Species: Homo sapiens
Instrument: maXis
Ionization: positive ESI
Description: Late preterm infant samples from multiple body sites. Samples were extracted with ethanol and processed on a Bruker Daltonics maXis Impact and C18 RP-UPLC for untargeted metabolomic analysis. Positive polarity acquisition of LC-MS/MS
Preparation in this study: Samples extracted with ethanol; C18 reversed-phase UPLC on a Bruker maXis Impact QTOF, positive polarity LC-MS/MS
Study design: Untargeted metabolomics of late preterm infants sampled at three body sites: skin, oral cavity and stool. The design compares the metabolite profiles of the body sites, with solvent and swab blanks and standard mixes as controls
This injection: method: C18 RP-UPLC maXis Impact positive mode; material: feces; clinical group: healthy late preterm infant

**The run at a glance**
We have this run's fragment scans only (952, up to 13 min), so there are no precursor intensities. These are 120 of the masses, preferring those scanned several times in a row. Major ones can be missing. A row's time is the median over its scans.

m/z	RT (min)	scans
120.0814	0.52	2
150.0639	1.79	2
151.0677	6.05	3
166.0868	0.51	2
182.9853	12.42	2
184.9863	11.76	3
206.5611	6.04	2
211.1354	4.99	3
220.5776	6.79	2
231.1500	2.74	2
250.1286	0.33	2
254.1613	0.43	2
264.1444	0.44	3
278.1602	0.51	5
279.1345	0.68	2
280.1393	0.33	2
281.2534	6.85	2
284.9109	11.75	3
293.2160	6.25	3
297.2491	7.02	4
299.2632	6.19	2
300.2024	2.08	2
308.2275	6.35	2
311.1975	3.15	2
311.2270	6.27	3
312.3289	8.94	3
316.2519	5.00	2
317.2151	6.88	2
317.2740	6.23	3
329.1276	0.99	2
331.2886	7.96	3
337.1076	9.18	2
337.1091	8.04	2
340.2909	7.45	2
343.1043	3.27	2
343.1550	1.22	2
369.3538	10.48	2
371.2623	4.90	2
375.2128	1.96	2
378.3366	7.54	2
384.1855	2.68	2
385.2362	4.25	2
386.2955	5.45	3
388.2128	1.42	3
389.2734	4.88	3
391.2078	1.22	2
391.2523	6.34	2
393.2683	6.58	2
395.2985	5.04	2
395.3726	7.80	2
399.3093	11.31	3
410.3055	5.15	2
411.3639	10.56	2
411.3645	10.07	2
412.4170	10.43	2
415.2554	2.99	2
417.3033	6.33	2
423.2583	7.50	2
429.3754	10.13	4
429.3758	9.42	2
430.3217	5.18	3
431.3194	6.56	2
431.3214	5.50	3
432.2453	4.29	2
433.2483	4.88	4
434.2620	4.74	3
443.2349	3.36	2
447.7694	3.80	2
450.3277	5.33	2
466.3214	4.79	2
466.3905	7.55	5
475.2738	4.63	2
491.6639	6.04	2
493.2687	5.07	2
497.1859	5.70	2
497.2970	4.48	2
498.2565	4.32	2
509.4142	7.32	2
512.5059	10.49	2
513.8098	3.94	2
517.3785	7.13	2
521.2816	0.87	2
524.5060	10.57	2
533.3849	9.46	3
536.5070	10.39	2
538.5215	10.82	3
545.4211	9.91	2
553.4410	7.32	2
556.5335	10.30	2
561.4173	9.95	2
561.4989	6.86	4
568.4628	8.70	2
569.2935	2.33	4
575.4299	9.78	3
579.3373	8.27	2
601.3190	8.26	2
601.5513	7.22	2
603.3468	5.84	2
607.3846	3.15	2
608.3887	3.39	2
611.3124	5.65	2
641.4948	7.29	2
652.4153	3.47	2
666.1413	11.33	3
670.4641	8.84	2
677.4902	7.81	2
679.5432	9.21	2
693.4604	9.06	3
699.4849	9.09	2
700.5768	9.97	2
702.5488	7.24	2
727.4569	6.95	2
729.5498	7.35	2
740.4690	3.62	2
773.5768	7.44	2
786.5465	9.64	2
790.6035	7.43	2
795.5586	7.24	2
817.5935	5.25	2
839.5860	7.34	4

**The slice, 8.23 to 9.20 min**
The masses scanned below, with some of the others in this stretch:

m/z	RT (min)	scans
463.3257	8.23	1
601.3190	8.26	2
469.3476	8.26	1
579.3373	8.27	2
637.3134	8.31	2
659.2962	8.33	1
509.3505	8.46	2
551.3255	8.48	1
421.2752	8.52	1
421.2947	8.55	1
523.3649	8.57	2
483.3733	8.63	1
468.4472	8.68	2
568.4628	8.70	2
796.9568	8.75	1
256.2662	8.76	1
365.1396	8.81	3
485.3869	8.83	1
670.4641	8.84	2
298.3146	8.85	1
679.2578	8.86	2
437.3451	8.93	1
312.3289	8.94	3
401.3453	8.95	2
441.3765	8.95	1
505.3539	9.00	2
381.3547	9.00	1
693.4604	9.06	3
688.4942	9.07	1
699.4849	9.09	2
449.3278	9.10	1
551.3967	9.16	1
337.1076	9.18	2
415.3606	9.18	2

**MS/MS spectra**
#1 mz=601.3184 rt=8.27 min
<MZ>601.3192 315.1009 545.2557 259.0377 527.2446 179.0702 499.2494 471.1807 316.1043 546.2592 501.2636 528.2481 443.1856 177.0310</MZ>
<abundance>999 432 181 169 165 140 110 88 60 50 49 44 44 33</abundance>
Ion formula probably C28H51NaO10P+. A better scan would help confirm this.
Annotated peaks: 601.3192 = C28H51NaO10P+ precursor; 545.2557 = C24H43NaO10P+ loss of C4H8; 527.2446 = C24H41NaO9P+ loss of C4H10O; 471.1807 = C20H33NaO9P+; 443.1856 = C19H33NaO8P+; 179.0702 = C8H12NaO3+; 177.0310 = C4H11NaO4P+

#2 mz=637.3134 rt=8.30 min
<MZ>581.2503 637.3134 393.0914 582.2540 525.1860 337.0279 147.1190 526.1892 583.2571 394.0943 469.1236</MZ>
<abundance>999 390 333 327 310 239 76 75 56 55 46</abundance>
Mass differences fit C4H8 to 581.2503. Small ions: 147.1190 C11H15+. No confident formula. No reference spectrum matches.

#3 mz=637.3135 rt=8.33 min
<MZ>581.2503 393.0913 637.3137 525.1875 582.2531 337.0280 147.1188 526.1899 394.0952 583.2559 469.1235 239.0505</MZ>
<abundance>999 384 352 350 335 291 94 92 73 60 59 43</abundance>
Mass differences fit C4H8 to 581.2503. Small ions: 147.1188 C11H15+. No confident formula. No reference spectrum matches.

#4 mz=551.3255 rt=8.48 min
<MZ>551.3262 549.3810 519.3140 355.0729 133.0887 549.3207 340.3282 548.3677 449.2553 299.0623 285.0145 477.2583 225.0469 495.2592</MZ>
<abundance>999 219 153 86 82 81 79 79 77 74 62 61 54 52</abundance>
Likely siloxane background ion. A better scan would help confirm this.

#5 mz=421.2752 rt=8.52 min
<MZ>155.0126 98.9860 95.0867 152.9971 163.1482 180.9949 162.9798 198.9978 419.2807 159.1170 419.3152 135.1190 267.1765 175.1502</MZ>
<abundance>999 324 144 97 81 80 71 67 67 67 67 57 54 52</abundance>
Small ions: 135.1190 C10H15+, 95.0867 C7H11+. No confident formula. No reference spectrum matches.

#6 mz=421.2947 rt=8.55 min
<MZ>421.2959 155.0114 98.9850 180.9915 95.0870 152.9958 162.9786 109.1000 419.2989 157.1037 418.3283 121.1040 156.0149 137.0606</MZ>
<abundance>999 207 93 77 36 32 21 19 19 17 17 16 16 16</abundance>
Small ions: 95.0870 C7H11+. Candidate ion formulas, none certain: C23H42NaO5+ 0.09. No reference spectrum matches.

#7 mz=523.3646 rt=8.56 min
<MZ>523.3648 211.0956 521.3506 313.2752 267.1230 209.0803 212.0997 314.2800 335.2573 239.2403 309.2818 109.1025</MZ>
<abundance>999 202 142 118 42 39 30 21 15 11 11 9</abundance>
Ion formula probably C28H52NaO7+.
Annotated peaks: 523.3648 = C28H52NaO7+ precursor; 335.2573 = C19H36NaO3+; 313.2752 = C19H37O3+; 309.2818 = C20H37O2+; 239.2403 = C16H31O+; 211.0956 = C9H16NaO4+; 209.0803 = C9H14NaO4+; 109.1025 = C8H13+

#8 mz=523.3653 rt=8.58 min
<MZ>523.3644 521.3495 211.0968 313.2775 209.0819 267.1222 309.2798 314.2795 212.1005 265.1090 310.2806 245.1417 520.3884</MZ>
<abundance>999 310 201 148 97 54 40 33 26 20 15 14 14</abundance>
The ion is C28H52NaO7+. Class: Glycerolipids.
Annotated peaks: 523.3644 = C28H52NaO7+ precursor; 313.2775 = C19H37O3+; 267.1222 = C12H20NaO5+; 245.1417 = C12H21O5+; 209.0819 = C11H13O4+

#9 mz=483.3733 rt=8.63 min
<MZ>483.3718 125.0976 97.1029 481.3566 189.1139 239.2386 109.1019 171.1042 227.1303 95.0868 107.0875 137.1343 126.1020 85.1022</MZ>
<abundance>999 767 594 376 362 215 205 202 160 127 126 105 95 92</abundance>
Small ions: 137.1343 C10H17+, 125.0976 C8H13O+, 109.1019 C8H13+, 97.1029 C7H13+, 95.0868 C7H11+, 85.1022 C6H13+. No confident formula. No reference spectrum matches.

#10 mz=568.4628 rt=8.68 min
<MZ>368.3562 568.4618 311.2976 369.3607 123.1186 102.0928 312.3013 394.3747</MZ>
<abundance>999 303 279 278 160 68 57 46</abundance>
Likely formula C33H61NO6 ([M+H]+, ion C33H62NO6+).
Annotated peaks: 568.4618 = C33H62NO6+ precursor; 368.3562 = C23H46NO2+; 311.2976 = C20H39O2+; 123.1186 = C9H15+; 102.0928 = C5H12NO+
Chance of each structure for C33H61NO6 [M+H]+: CCCCCCCCCCCCCCCCCC(=O)OCCN1C(C)(C)CC(OC(=O)CCC(=O)O)CC1(C)C (in silico) (22%); none of these (78%)

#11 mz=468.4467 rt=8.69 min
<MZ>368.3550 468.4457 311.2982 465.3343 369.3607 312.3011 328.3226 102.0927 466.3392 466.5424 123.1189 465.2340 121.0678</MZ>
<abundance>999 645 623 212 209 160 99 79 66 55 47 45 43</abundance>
Likely formula C29H57NO3 ([M+H]+, ion C29H58NO3+). A better scan would help confirm this.
Annotated peaks: 468.4457 = C29H58NO3+ precursor; 368.3550 = C23H46NO2+; 328.3226 = C20H42NO2+; 311.2982 = C20H39O2+; 123.1189 = C9H15+; 102.0927 = C5H12NO+
Chance of each structure for C29H57NO3 [M+H]+: CCCCCCCCCCCCCCCCCC(=O)OCCN1C(C)(C)CC(O)CC1(C)C (44%); none of these (56%)

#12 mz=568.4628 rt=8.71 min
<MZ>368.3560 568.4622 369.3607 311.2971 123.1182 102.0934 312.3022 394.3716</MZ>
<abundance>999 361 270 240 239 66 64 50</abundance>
Likely formula C33H61NO6 ([M+H]+, ion C33H62NO6+).
Annotated peaks: 568.4622 = C33H62NO6+ precursor; 394.3716 = C25H48NO2+; 368.3560 = C23H46NO2+; 311.2971 = C20H39O2+; 123.1182 = C9H15+
Chance of each structure for C33H61NO6 [M+H]+: CCCCCCCCCCCCCCCCCC(=O)OCCN1C(C)(C)CC(OC(=O)CCC(=O)O)CC1(C)C (in silico) (22%); none of these (78%)

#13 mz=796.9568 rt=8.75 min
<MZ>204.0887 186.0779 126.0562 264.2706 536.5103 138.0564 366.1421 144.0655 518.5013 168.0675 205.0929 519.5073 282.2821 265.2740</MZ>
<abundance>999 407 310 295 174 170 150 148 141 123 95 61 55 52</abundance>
Small ions: 168.0675 C8H10NO3+, 138.0564 C7H8NO2+. No confident formula. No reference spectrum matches.

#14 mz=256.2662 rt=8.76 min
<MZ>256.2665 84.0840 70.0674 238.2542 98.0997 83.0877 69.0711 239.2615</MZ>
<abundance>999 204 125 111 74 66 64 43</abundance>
Ion formula probably C16H34NO+. A better scan would help confirm this.

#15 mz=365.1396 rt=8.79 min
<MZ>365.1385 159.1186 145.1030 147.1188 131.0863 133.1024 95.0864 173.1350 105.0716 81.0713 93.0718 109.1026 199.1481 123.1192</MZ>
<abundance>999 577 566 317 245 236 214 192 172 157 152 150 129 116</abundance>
Ion formula probably C22H21O5+.
Annotated peaks: 365.1385 = C22H21O5+ precursor; 159.1186 = C12H15+; 147.1188 = C11H15+; 145.1030 = C11H13+; 133.1024 = C10H13+; 131.0863 = C10H11+; 109.1026 = C8H13+; 105.0716 = C8H9+; 95.0864 = C7H11+; 81.0713 = C6H9+

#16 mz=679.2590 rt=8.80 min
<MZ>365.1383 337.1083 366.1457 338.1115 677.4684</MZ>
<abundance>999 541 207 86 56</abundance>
Candidate ion formulas, none certain: C31H44NaO15+ 0.15; C28H43N2O17+ 0.09. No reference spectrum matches.

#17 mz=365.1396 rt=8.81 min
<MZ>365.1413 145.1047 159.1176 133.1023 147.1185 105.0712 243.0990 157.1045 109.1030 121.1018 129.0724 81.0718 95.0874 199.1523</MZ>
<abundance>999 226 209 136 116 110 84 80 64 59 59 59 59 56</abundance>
Ion formula probably C22H21O5+.
Annotated peaks: 365.1413 = C22H21O5+ precursor; 159.1176 = C12H15+; 147.1185 = C11H15+; 133.1023 = C10H13+; 121.1018 = C9H13+; 109.1030 = C8H13+; 105.0712 = C8H9+

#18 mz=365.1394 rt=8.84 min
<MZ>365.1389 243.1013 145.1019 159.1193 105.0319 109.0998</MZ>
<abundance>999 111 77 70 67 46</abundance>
Ion formula probably C20H22NaO5+. A better scan would help confirm this.
Annotated peaks: 365.1389 = C20H22NaO5+ precursor; 243.1013 = C13H16NaO3+; 145.1019 = C11H13+; 105.0319 = C5H6NaO+

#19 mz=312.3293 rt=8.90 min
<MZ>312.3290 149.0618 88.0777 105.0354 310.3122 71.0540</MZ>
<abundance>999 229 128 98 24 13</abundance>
The ion is C20H42NO+. A better scan would help confirm this.

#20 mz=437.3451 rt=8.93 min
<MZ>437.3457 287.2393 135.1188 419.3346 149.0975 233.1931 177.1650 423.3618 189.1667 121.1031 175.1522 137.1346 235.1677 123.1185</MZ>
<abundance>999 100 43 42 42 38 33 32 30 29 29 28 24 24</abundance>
Ion formula probably C30H45O2+.
Annotated peaks: 437.3457 = C30H45O2+ precursor; 419.3346 = C30H43O+ loss of H2O; 287.2393 = C20H31O+; 233.1931 = C16H25O+; 177.1650 = C13H21+; 149.0975 = C10H13O+; 137.1346 = C10H17+; 135.1188 = C10H15+; 123.1185 = C9H15+; 121.1031 = C9H13+

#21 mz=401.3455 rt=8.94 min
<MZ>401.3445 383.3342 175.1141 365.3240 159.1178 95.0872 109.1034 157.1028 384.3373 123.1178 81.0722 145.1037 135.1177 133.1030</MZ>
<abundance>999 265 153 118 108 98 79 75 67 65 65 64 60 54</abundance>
Likely 7-Oxocholesterol, CC(C)CCCC(C)C1CCC2C3C(=O)C=C4CC(O)CCC4(C)C3CCC12C or a close isomer (C27H44O2, [M+H]+). Class: Steroids and steroid derivatives. A better scan would help confirm this.
Annotated peaks: 401.3445 = C27H45O2+ precursor; 383.3342 = C27H43O+ loss of H2O; 365.3240 = C27H41+ loss of 2 H2O; 175.1141 = C12H15O+; 159.1178 = C12H15+; 157.1028 = C12H13+; 135.1177 = C10H15+; 133.1030 = C10H13+; 123.1178 = C9H15+; 95.0872 = C7H11+
Chance of each structure for C27H44O2 [M+H]+: 7-Oxocholesterol, CC(C)CCCC(C)C1CCC2C3C(=O)C=C4CC(O)CCC4(C)C3CCC12C (43%); CC(C)CCCC(C)C1CCC2C3CCC45OC4C(=O)CCC5(C)C3CCC12C (5%); Colestolone, CC(C)CCCC(C)C1CC(=O)C2=C3CCC4CC(O)CCC4(C)C3CCC21C (5%); CC(C)CCCC(C)C1CCC2C3C(=O)C=C4CCCC(O)C4(C)C3CCC12C (5%); none of these (42%)

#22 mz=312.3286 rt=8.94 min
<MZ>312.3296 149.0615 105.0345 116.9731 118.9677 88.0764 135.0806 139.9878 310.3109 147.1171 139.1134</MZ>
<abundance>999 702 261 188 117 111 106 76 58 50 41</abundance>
The ion is C20H42NO+. A better scan would help confirm this.

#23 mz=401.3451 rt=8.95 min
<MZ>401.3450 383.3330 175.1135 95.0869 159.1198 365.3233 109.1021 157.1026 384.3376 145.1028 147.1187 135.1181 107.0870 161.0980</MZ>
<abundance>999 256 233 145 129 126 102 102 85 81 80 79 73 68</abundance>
Likely formula C27H44O2 ([M+H]+, ion C27H45O2+). Class: Steroids and steroid derivatives. A better scan would help confirm this.
Annotated peaks: 401.3450 = C27H45O2+ precursor; 383.3330 = C27H43O+ loss of H2O; 365.3233 = C27H41+ loss of 2 H2O; 175.1135 = C12H15O+; 161.0980 = C11H13O+; 157.1026 = C12H13+; 147.1187 = C11H15+; 145.1028 = C11H13+; 135.1181 = C10H15+; 109.1021 = C8H13+; 107.0870 = C8H11+; 95.0869 = C7H11+
Chance of each structure for C27H44O2 [M+H]+: 7-Oxocholesterol, CC(C)CCCC(C)C1CCC2C3C(=O)C=C4CC(O)CCC4(C)C3CCC12C (38%); CC(C)CCCC(C)C1CCC2C3C(=O)C=C4CCCC(O)C4(C)C3CCC12C (7%); alfacalcidol, C=C1C(=CC=C2CCCC3(C)C2CCC3C(C)CCCC(C)C)CC(O)CC1O (7%); CCCCCCCCC1CCC2C3C(=O)C=C4CC(O)CCC4(C)C3CCC12C (6%); none of these (42%)

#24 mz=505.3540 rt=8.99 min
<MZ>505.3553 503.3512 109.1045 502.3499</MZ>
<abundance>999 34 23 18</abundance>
Ion formula probably C30H49O6+.

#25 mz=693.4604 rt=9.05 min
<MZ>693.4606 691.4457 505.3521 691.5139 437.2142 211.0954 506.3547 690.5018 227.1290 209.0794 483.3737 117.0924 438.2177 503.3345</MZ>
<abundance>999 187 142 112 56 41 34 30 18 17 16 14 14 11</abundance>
The ion is C37H66NaO10+.

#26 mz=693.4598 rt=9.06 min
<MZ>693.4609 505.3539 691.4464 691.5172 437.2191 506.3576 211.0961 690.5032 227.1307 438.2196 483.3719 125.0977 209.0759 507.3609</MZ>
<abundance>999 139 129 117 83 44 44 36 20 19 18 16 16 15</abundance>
Ion formula probably C37H66NaO10+.

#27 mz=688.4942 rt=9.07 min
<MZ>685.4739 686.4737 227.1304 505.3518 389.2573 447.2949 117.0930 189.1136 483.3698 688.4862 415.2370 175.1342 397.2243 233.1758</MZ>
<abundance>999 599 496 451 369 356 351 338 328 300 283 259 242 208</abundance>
Small ions: 117.0930 C6H13O2+. Candidate ion formulas, none certain: C35H72NNaO8P+ 0.21. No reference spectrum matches.

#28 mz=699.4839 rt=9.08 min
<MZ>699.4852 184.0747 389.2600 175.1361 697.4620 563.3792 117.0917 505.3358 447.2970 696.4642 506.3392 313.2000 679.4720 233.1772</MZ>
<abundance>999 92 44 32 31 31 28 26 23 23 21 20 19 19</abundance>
A weak lead: PC 30:4, C38H68NO8P, [M+H]+. The selected precursor is its M+1 isotope peak.

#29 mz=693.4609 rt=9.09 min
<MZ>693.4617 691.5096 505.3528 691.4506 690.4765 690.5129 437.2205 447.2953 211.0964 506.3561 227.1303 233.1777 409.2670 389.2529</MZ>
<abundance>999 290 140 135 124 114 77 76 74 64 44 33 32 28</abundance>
The ion is C37H66NaO10+. A better scan would help confirm this.

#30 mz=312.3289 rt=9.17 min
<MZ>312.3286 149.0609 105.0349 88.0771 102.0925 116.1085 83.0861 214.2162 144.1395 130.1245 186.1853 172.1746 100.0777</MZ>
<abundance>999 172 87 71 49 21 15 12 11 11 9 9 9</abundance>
Likely formula C20H41NO ([M+H]+, ion C20H42NO+).

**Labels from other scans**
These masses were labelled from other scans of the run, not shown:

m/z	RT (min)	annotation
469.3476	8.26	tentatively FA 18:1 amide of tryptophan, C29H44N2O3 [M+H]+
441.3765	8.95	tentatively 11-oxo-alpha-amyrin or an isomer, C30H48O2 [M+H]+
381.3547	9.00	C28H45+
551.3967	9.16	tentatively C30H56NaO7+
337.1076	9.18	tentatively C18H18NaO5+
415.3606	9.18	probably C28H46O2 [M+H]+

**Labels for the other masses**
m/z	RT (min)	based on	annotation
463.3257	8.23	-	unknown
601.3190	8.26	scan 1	tentatively C28H51NaO10P+
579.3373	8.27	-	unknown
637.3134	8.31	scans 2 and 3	unknown
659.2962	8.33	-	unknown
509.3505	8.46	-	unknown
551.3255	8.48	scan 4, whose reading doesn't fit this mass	unknown
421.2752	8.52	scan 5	unknown
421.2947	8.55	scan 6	unknown
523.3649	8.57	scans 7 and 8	tentatively C28H52NaO7+
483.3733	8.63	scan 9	unknown
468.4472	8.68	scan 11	probably C29H57NO3 [M+H]+
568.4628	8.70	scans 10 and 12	probably C33H61NO6 [M+H]+
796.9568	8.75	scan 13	unknown
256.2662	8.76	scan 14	tentatively C16H34NO+
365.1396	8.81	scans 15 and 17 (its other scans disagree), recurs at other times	tentatively C22H21O5+ (perhaps background, or a peak's tail)
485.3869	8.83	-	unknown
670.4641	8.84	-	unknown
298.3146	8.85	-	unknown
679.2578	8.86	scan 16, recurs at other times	unknown (perhaps background, or a peak's tail)
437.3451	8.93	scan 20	tentatively C30H45O2+
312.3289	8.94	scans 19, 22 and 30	probably C20H41NO [M+H]+
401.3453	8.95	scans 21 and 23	likely 7-Oxocholesterol or an isomer, C27H44O2 [M+H]+
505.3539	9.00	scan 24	tentatively C30H49O6+
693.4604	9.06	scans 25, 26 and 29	probably C37H66NaO10+
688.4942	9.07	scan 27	unknown
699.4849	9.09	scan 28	perhaps an isotope peak of C38H69NO8P+
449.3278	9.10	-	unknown